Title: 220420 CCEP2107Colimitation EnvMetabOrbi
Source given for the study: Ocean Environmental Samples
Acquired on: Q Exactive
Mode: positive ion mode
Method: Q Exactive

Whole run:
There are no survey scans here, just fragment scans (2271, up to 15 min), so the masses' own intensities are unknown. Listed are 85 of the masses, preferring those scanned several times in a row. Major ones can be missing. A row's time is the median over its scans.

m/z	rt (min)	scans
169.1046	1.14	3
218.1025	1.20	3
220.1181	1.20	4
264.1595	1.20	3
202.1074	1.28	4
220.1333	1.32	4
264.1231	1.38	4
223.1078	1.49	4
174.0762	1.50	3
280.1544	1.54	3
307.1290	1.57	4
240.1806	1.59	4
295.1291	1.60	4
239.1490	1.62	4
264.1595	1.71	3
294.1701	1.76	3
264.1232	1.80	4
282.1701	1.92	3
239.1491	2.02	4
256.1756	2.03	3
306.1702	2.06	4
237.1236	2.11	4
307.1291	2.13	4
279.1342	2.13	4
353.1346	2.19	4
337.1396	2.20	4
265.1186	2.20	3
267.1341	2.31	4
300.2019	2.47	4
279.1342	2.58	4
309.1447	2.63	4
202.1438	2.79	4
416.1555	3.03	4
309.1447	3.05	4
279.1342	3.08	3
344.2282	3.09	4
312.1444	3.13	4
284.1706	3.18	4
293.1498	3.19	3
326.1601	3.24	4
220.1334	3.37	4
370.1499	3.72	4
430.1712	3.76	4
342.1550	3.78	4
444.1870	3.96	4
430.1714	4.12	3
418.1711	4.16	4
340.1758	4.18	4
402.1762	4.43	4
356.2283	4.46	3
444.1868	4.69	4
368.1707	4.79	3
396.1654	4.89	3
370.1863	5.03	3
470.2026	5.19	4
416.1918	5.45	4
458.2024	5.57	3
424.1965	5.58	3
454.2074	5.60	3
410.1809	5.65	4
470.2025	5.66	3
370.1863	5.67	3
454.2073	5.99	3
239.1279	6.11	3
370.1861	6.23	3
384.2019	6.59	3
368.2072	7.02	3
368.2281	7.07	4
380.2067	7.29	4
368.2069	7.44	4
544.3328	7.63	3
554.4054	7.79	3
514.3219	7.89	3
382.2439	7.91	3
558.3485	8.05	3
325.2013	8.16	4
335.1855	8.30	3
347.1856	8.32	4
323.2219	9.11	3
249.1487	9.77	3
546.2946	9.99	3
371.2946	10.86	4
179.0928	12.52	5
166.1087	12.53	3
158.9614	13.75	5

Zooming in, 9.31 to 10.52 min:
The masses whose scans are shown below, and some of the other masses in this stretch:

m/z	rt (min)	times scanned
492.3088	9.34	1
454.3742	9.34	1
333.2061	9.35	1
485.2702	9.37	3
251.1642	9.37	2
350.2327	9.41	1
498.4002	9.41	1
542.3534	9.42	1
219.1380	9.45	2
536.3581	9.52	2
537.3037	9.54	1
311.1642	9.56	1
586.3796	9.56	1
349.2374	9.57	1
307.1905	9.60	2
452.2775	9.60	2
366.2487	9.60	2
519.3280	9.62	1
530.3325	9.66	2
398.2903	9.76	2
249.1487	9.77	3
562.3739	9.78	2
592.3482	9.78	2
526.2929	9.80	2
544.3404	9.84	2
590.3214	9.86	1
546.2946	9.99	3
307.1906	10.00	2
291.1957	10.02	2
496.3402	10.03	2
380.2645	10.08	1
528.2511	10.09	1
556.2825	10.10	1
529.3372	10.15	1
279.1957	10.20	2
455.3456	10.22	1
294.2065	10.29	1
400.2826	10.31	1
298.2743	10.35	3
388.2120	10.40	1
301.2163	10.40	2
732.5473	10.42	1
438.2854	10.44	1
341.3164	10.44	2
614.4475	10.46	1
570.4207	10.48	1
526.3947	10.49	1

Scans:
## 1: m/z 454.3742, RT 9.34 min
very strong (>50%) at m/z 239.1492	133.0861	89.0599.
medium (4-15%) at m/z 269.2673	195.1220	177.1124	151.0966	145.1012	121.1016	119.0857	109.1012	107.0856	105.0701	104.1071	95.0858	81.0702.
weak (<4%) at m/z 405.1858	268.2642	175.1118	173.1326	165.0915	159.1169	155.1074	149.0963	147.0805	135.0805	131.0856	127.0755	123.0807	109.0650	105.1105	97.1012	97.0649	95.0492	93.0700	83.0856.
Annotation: [M+NH4]+ of C23H48O7; a weak lead is CCCCCCCCCCCOCCOCCOCCOCCOCCOCCO or something close to it.
Assigned peaks: 81.0702 = C6H9+; 89.0599 = C4H9O2+; 95.0858 = C7H11+; 105.0701 = C8H9+; 107.0856 = C8H11+; 109.1012 = C8H13+; 119.0857 = C9H11+; 121.1016 = C9H13+; 133.0861 = C6H13O3+; 145.1012 = C11H13+; 151.0966 = C6H15O4+; 177.1124 = C8H17O4+; 195.1220 = C8H19O5+; 239.1492 = C10H23O6+

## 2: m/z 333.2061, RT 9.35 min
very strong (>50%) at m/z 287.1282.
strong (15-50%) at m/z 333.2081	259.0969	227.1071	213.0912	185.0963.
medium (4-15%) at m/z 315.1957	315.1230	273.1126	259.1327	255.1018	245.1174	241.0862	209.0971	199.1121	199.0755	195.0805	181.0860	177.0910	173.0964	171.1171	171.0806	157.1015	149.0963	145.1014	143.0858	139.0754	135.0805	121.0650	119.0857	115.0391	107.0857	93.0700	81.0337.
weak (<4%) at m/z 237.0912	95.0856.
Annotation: Ion formula probably C20H29O4+. Much of the strong signal is not assigned to this ion.

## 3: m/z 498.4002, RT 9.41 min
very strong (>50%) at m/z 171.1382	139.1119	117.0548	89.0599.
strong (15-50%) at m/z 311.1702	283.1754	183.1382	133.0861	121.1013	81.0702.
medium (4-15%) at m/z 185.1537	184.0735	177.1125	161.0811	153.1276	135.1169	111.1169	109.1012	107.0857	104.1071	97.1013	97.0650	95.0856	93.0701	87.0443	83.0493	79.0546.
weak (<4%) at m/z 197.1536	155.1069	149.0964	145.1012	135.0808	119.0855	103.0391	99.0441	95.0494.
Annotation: Likely formula C25H52O8 ([M+NH4]+, ion C25H56NO8+). A better scan would help confirm this.
Assigned peaks: 79.0546 = C6H7+; 81.0702 = C6H9+; 83.0493 = C5H7O+; 87.0443 = C4H7O2+; 89.0599 = C4H9O2+; 93.0701 = C7H9+; 95.0856 = C7H11+; 97.0650 = C6H9O+; 97.1013 = C7H13+; 107.0857 = C8H11+; 109.1012 = C8H13+; 111.1169 = C8H15+; 117.0548 = C5H9O3+; 121.1013 = C9H13+; 133.0861 = C6H13O3+; 135.1169 = C10H15+; 139.1119 = C9H15O+; 153.1276 = C10H17O+; 161.0811 = C7H13O4+; 171.1382 = C10H19O2+; 177.1125 = C8H17O4+; 183.1382 = C11H19O2+; 185.1537 = C11H21O2+; 283.1754 = C12H27O7+

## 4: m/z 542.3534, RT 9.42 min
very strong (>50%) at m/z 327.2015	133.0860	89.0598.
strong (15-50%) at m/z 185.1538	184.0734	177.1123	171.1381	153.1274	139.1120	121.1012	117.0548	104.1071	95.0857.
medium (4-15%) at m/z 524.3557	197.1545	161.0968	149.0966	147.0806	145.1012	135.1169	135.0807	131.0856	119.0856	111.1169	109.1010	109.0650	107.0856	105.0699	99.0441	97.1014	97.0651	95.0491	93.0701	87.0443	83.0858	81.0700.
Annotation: Ranked ion formulas (unconfirmed): C25H52NO11+, score 0.63. If C25H52NO11+: assigned product ions: 327.2015 C14H31O8+, 197.1545 C12H21O2+, 185.1538 C11H21O2+, 177.1123 C8H17O4+, 171.1381 C10H19O2+, 161.0968 C11H13O+, 153.1274 C10H17O+, 149.0966 C10H13O+, 147.0806 C10H11O+, 145.1012 C11H13+, 139.1120 C9H15O+, 135.1169 C10H15+, 135.0807 C9H11O+, 133.0860 C6H13O3+, 131.0856 C10H11+, 121.1012 C9H13+, 119.0856 C9H11+, 117.0548 C5H9O3+, 111.1169 C8H15+, 109.1010 C8H13+, 109.0650 C7H9O+, 107.0856 C8H11+, 105.0699 C8H9+, 99.0441 C5H7O2+, 97.1014 C7H13+, 97.0651 C6H9O+, 95.0857 C7H11+, 95.0491 C6H7O+, 93.0701 C7H9+, 89.0598 C4H9O2+, 87.0443 C4H7O2+, 83.0858 C6H11+, 81.0700 C6H9+.

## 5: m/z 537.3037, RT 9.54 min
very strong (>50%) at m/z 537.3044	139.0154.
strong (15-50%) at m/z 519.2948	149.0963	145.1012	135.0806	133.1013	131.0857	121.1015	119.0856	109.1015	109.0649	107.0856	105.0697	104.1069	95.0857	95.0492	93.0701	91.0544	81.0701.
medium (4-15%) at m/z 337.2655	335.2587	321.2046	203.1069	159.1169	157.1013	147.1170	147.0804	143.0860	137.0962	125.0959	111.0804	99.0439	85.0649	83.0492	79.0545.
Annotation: Small ions: 159.1169 C12H15+, 157.1013 C12H13+, 149.0963 C10H13O+, 147.1170 C11H15+, 145.1012 C11H13+, 143.0860 C11H11+, 137.0962 C9H13O+, 135.0806 C9H11O+, 133.1013 C10H13+, 131.0857 C10H11+, 125.0959 C8H13O+, 121.1015 C9H13+, 119.0856 C9H11+, 111.0804 C7H11O+, 109.1015 C8H13+, 109.0649 C7H9O+, 107.0856 C8H11+, 105.0697 C8H9+, 104.1069 C5H14NO+, 99.0439 C5H7O2+, 95.0857 C7H11+, 95.0492 C6H7O+, 93.0701 C7H9+, 91.0544 C7H7+, 85.0649 C5H9O+, 83.0492 C5H7O+, 81.0701 C6H9+, 79.0545 C6H7+. Often a marker: 104.1069 (choline), 91.0544 (benzyl or tropylium); isomers are possible.

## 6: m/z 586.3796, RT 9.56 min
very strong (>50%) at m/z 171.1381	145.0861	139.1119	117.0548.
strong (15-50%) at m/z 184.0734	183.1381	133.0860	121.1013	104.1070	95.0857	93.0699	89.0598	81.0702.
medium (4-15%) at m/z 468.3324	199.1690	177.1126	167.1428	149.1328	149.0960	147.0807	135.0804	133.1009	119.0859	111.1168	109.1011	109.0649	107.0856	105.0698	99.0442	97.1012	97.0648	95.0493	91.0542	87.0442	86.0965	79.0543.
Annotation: Small ions: 171.1381 C10H19O2+, 167.1428 C11H19O+, 149.1328 C11H17+, 149.0960 C10H13O+, 145.0861 C7H13O3+, 139.1119 C9H15O+, 135.0804 C9H11O+, 133.1009 C10H13+, 133.0860 C6H13O3+, 121.1013 C9H13+, 119.0859 C9H11+, 117.0548 C5H9O3+, 111.1168 C8H15+, 109.1011 C8H13+, 109.0649 C7H9O+, 107.0856 C8H11+, 105.0698 C8H9+, 104.1070 C5H14NO+, 99.0442 C5H7O2+, 97.1012 C7H13+, 97.0648 C6H9O+, 95.0857 C7H11+, 95.0493 C6H7O+, 93.0699 C7H9+, 91.0542 C7H7+, 89.0598 C4H9O2+, 87.0442 C4H7O2+, 86.0965 C5H12N+, 81.0702 C6H9+, 79.0543 C6H7+. Often a marker: 133.0860 (polyethylene glycol unit), 104.1070 (choline), 89.0598 (polyethylene glycol unit); isomers are possible. Ranked ion formulas (unconfirmed): C27H56NO12+, score 0.50.

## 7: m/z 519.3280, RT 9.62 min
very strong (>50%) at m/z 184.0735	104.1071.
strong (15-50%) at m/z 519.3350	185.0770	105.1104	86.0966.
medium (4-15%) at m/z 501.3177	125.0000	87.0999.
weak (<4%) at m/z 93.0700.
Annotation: Likely the lipid LPC 18:3 (C26H48NO7P, [M+H]+). The selected precursor is its M+1 isotope peak.

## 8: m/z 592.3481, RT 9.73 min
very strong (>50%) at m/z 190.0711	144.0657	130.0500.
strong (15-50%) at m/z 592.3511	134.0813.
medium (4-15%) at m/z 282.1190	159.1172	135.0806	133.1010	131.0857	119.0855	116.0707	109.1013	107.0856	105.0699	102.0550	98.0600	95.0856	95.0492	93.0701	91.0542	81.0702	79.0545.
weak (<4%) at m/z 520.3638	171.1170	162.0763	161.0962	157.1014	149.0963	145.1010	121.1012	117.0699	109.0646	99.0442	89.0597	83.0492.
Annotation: Ion formula probably C32H50NO9+. A better scan would help confirm this.
Assigned peaks: 79.0545 = C6H7+; 81.0702 = C6H9+; 91.0542 = C7H7+; 93.0701 = C7H9+; 95.0492 = C6H7O+; 95.0856 = C7H11+; 98.0600 = C5H8NO+; 102.0550 = C4H8NO2+; 105.0699 = C8H9+; 107.0856 = C8H11+; 109.1013 = C8H13+; 116.0707 = C5H10NO2+; 119.0855 = C9H11+; 130.0500 = C5H8NO3+; 131.0857 = C10H11+; 133.1010 = C10H13+; 134.0813 = C5H12NO3+; 135.0806 = C9H11O+; 144.0657 = C6H10NO3+; 159.1172 = C12H15+; 190.0711 = C7H12NO5+; 282.1190 = C10H20NO8+; 592.3511 = C32H50NO9+ precursor

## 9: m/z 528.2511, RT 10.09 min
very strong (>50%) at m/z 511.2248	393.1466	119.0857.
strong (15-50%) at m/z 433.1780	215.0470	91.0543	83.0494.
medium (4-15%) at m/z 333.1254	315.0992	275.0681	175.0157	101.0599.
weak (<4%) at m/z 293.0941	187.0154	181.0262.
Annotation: Ion formula probably C29H39NO6P+.
Assigned peaks: 83.0494 = C5H7O+; 91.0543 = C7H7+; 101.0599 = C5H9O2+; 119.0857 = C9H11+; 175.0157 = C6H8O4P+; 215.0470 = C9H12O4P+; 275.0681 = C11H16O6P+; 315.0992 = C14H20O6P+; 333.1254 = C18H22O4P+; 393.1466 = C20H26O6P+; 433.1780 = C23H30O6P+; 511.2248 = C29H36O6P+

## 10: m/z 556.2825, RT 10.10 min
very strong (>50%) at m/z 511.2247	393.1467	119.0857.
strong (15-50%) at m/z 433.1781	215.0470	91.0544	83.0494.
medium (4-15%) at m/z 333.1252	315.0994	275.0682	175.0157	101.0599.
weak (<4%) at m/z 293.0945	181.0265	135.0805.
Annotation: Neutral losses: C2H7N to 511.2247. Small ions: 119.0857 C9H11+, 101.0599 C5H9O2+, 91.0544 C7H7+, 83.0494 C5H7O+. Often a marker: 91.0544 (benzyl or tropylium); isomers are possible. Ranked ion formulas (unconfirmed): C31H43NO6P+, score 0.44.

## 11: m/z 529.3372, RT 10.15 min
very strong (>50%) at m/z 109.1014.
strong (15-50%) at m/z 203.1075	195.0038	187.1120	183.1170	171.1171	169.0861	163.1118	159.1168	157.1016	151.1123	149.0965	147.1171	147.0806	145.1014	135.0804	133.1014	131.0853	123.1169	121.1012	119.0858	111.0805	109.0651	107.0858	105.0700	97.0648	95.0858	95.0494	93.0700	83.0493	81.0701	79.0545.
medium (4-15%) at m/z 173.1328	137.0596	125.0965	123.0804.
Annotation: Ion formula probably C28H49O9+.
Assigned peaks: 79.0545 = C6H7+; 81.0701 = C6H9+; 83.0493 = C5H7O+; 93.0700 = C7H9+; 95.0494 = C6H7O+; 95.0858 = C7H11+; 97.0648 = C6H9O+; 105.0700 = C8H9+; 107.0858 = C8H11+; 109.0651 = C7H9O+; 109.1014 = C8H13+; 111.0805 = C7H11O+; 119.0858 = C9H11+; 121.1012 = C9H13+; 123.0804 = C8H11O+; 123.1169 = C9H15+; 125.0965 = C8H13O+; 131.0853 = C10H11+; 133.1014 = C10H13+; 135.0804 = C9H11O+; 137.0596 = C8H9O2+; 145.1014 = C11H13+; 147.0806 = C10H11O+; 147.1171 = C11H15+; 149.0965 = C10H13O+; 151.1123 = C10H15O+; 157.1016 = C12H13+; 159.1168 = C12H15+; 163.1118 = C11H15O+; 169.0861 = C9H13O3+; 171.1171 = C13H15+; 173.1328 = C13H17+; 183.1170 = C14H15+; 187.1120 = C13H15O+; 203.1075 = C13H15O2+

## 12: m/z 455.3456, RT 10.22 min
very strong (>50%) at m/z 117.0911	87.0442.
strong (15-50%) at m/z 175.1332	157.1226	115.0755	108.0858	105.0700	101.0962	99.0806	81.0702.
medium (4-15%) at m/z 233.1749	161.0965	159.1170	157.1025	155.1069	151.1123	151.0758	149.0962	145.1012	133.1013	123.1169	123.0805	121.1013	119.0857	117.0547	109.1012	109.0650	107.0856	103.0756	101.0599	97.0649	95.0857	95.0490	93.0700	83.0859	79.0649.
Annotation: Small ions: 159.1170 C12H15+, 157.1226 C9H17O2+, 155.1069 C9H15O2+, 151.1123 C10H15O+, 151.0758 C9H11O2+, 149.0962 C10H13O+, 145.1012 C11H13+, 133.1013 C10H13+, 123.1169 C9H15+, 123.0805 C8H11O+, 121.1013 C9H13+, 119.0857 C9H11+, 117.0911 C6H13O2+, 117.0547 C5H9O3+, 115.0755 C6H11O2+, 109.1012 C8H13+, 109.0650 C7H9O+, 107.0856 C8H11+, 105.0700 C8H9+, 103.0756 C5H11O2+, 101.0962 C6H13O+, 101.0599 C5H9O2+, 99.0806 C6H11O+, 97.0649 C6H9O+, 95.0857 C7H11+, 95.0490 C6H7O+, 93.0700 C7H9+, 87.0442 C4H7O2+, 83.0859 C6H11+, 81.0702 C6H9+.

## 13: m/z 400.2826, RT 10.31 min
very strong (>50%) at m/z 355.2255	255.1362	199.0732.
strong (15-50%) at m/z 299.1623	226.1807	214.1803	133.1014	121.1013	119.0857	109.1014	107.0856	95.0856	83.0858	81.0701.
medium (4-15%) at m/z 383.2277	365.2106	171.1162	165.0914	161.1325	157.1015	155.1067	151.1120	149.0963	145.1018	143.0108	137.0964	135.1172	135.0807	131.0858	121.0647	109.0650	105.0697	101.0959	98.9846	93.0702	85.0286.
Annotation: Ion formula probably C18H43NO6P+.
Assigned peaks: 81.0701 = C6H9+; 83.0858 = C6H11+; 85.0286 = C4H5O2+; 93.0702 = C7H9+; 95.0856 = C7H11+; 98.9846 = H4O4P+; 101.0959 = C6H13O+; 105.0697 = C8H9+; 107.0856 = C8H11+; 109.0650 = C7H9O+; 109.1014 = C8H13+; 119.0857 = C9H11+; 121.0647 = C8H9O+; 121.1013 = C9H13+; 131.0858 = C10H11+; 133.1014 = C10H13+; 135.0807 = C9H11O+; 135.1172 = C10H15+; 137.0964 = C9H13O+; 143.0108 = C2H8O5P+; 145.1018 = C11H13+; 149.0963 = C10H13O+; 151.1120 = C10H15O+; 155.1067 = C9H15O2+; 157.1015 = C12H13+; 161.1325 = C12H17+; 165.0914 = C10H13O2+; 171.1162 = C13H15+; 199.0732 = C6H16O5P+; 214.1803 = C12H24NO2+; 255.1362 = C10H24O5P+; 299.1623 = C12H28O6P+; 355.2255 = C16H36O6P+

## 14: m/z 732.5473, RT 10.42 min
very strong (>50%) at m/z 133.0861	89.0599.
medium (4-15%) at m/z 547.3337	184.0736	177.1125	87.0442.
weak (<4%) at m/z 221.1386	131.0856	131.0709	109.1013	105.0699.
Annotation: [M+NH4]+ of C36H74O13; a weak lead is CCCCCCCCCCCCOCCOCCOCCOCCOCCOCCOCCOCCOCCOCCOCCOCCO or something close to it.
Assigned peaks: 87.0442 = C4H7O2+; 89.0599 = C4H9O2+; 133.0861 = C6H13O3+; 177.1125 = C8H17O4+; 547.3337 = C24H51O13+

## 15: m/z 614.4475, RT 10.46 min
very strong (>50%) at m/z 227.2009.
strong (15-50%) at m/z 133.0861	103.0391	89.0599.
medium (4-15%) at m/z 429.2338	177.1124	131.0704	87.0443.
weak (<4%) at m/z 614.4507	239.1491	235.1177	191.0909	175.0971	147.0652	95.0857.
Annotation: [M+NH4]+ of C30H60O11; a weak lead is CCCCCCCCCCCC(=O)OCCOCCOCCOCCOCCOCCOCCOCCOCCO or something close to it.
Assigned peaks: 87.0443 = C4H7O2+; 89.0599 = C4H9O2+; 103.0391 = C4H7O3+; 131.0704 = C6H11O3+; 133.0861 = C6H13O3+; 177.1124 = C8H17O4+; 227.2009 = C14H27O2+; 429.2338 = C18H37O11+; 614.4507 = C30H64NO11+ precursor

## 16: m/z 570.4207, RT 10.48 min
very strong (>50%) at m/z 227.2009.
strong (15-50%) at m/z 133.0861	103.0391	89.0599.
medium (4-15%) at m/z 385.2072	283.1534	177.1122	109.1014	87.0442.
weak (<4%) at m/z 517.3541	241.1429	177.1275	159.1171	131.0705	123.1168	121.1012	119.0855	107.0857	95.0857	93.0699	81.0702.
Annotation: [M+NH4]+ of C28H56O10; a weak lead is CCCCCCCCCCCC(=O)OCCOCCOCCOCCOCCOCCOCCOCCO or something close to it.
Assigned peaks: 87.0442 = C4H7O2+; 89.0599 = C4H9O2+; 103.0391 = C4H7O3+; 109.1014 = C8H13+; 133.0861 = C6H13O3+; 177.1122 = C8H17O4+; 227.2009 = C14H27O2+; 283.1534 = C15H23O5+; 385.2072 = C16H33O10+

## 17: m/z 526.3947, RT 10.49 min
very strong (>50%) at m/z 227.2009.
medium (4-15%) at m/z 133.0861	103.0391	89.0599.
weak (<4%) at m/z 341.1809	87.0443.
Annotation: [M+NH4]+ of C26H52O9; probably CCCCCCCCCCCC(=O)OCCOCCOCCOCCOCCOCCOCCO or a near isomer.
Assigned peaks: 89.0599 = C4H9O2+; 103.0391 = C4H7O3+; 133.0861 = C6H13O3+; 227.2009 = C14H27O2+

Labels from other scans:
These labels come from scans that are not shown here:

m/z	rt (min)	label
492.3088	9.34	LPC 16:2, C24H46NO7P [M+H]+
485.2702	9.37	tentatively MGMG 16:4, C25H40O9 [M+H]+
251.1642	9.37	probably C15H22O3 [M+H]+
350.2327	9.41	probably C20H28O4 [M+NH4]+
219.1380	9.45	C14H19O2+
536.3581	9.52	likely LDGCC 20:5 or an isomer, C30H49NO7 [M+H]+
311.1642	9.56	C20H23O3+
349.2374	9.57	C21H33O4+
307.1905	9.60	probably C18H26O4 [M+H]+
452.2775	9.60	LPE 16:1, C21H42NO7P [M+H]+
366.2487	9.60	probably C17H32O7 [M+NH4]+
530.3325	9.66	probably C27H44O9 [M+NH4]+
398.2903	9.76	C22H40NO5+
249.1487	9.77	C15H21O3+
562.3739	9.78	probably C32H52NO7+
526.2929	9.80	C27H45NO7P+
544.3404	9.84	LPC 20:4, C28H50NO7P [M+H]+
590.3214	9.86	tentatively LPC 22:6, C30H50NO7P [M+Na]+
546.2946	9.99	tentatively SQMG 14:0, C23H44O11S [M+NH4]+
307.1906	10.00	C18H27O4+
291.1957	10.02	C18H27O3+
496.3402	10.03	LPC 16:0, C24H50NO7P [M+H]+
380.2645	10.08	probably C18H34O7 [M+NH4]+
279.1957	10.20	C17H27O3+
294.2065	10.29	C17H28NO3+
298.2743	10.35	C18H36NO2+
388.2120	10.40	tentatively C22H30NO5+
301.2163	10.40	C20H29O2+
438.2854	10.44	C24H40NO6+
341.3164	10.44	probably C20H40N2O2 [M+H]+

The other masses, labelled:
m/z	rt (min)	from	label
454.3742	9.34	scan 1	tentatively CCCCCCCCCCCOCCOCCOCCOCCOCCOCCO or an isomer, C23H48O7 [M+NH4]+, usually a lab contaminant
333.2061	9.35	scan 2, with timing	probably [M+H]+ of the molecule that gives 350.2327 (C20H28O4)
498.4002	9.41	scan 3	probably C25H52O8 [M+NH4]+
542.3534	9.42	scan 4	unlabelled
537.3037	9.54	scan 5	unlabelled
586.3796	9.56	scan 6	unlabelled
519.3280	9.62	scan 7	perhaps an isotope peak of C26H49NO7P+
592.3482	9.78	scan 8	tentatively C32H50NO9+
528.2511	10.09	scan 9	tentatively C29H39NO6P+
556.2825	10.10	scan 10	unlabelled
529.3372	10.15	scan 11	tentatively C28H49O9+
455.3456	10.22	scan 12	unlabelled
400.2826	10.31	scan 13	tentatively C18H43NO6P+
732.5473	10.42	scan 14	tentatively CCCCCCCCCCCCOCCOCCOCCOCCOCCOCCOCCOCCOCCOCCOCCOCCO or an isomer, C36H74O13 [M+NH4]+, usually a lab contaminant
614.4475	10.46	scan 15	tentatively CCCCCCCCCCCC(=O)OCCOCCOCCOCCOCCOCCOCCOCCOCCO or an isomer, C30H60O11 [M+NH4]+, usually a lab contaminant
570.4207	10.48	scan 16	tentatively CCCCCCCCCCCC(=O)OCCOCCOCCOCCOCCOCCOCCOCCO or an isomer, C28H56O10 [M+NH4]+, usually a lab contaminant
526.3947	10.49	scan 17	likely CCCCCCCCCCCC(=O)OCCOCCOCCOCCOCCOCCOCCO or an isomer, C26H52O9 [M+NH4]+, usually a lab contaminant

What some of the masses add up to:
- At 9.41 min, 2 masses probably come from one molecule, C20H28O4: 350.2327 [M+NH4]+ and 333.2061 [M+H]+.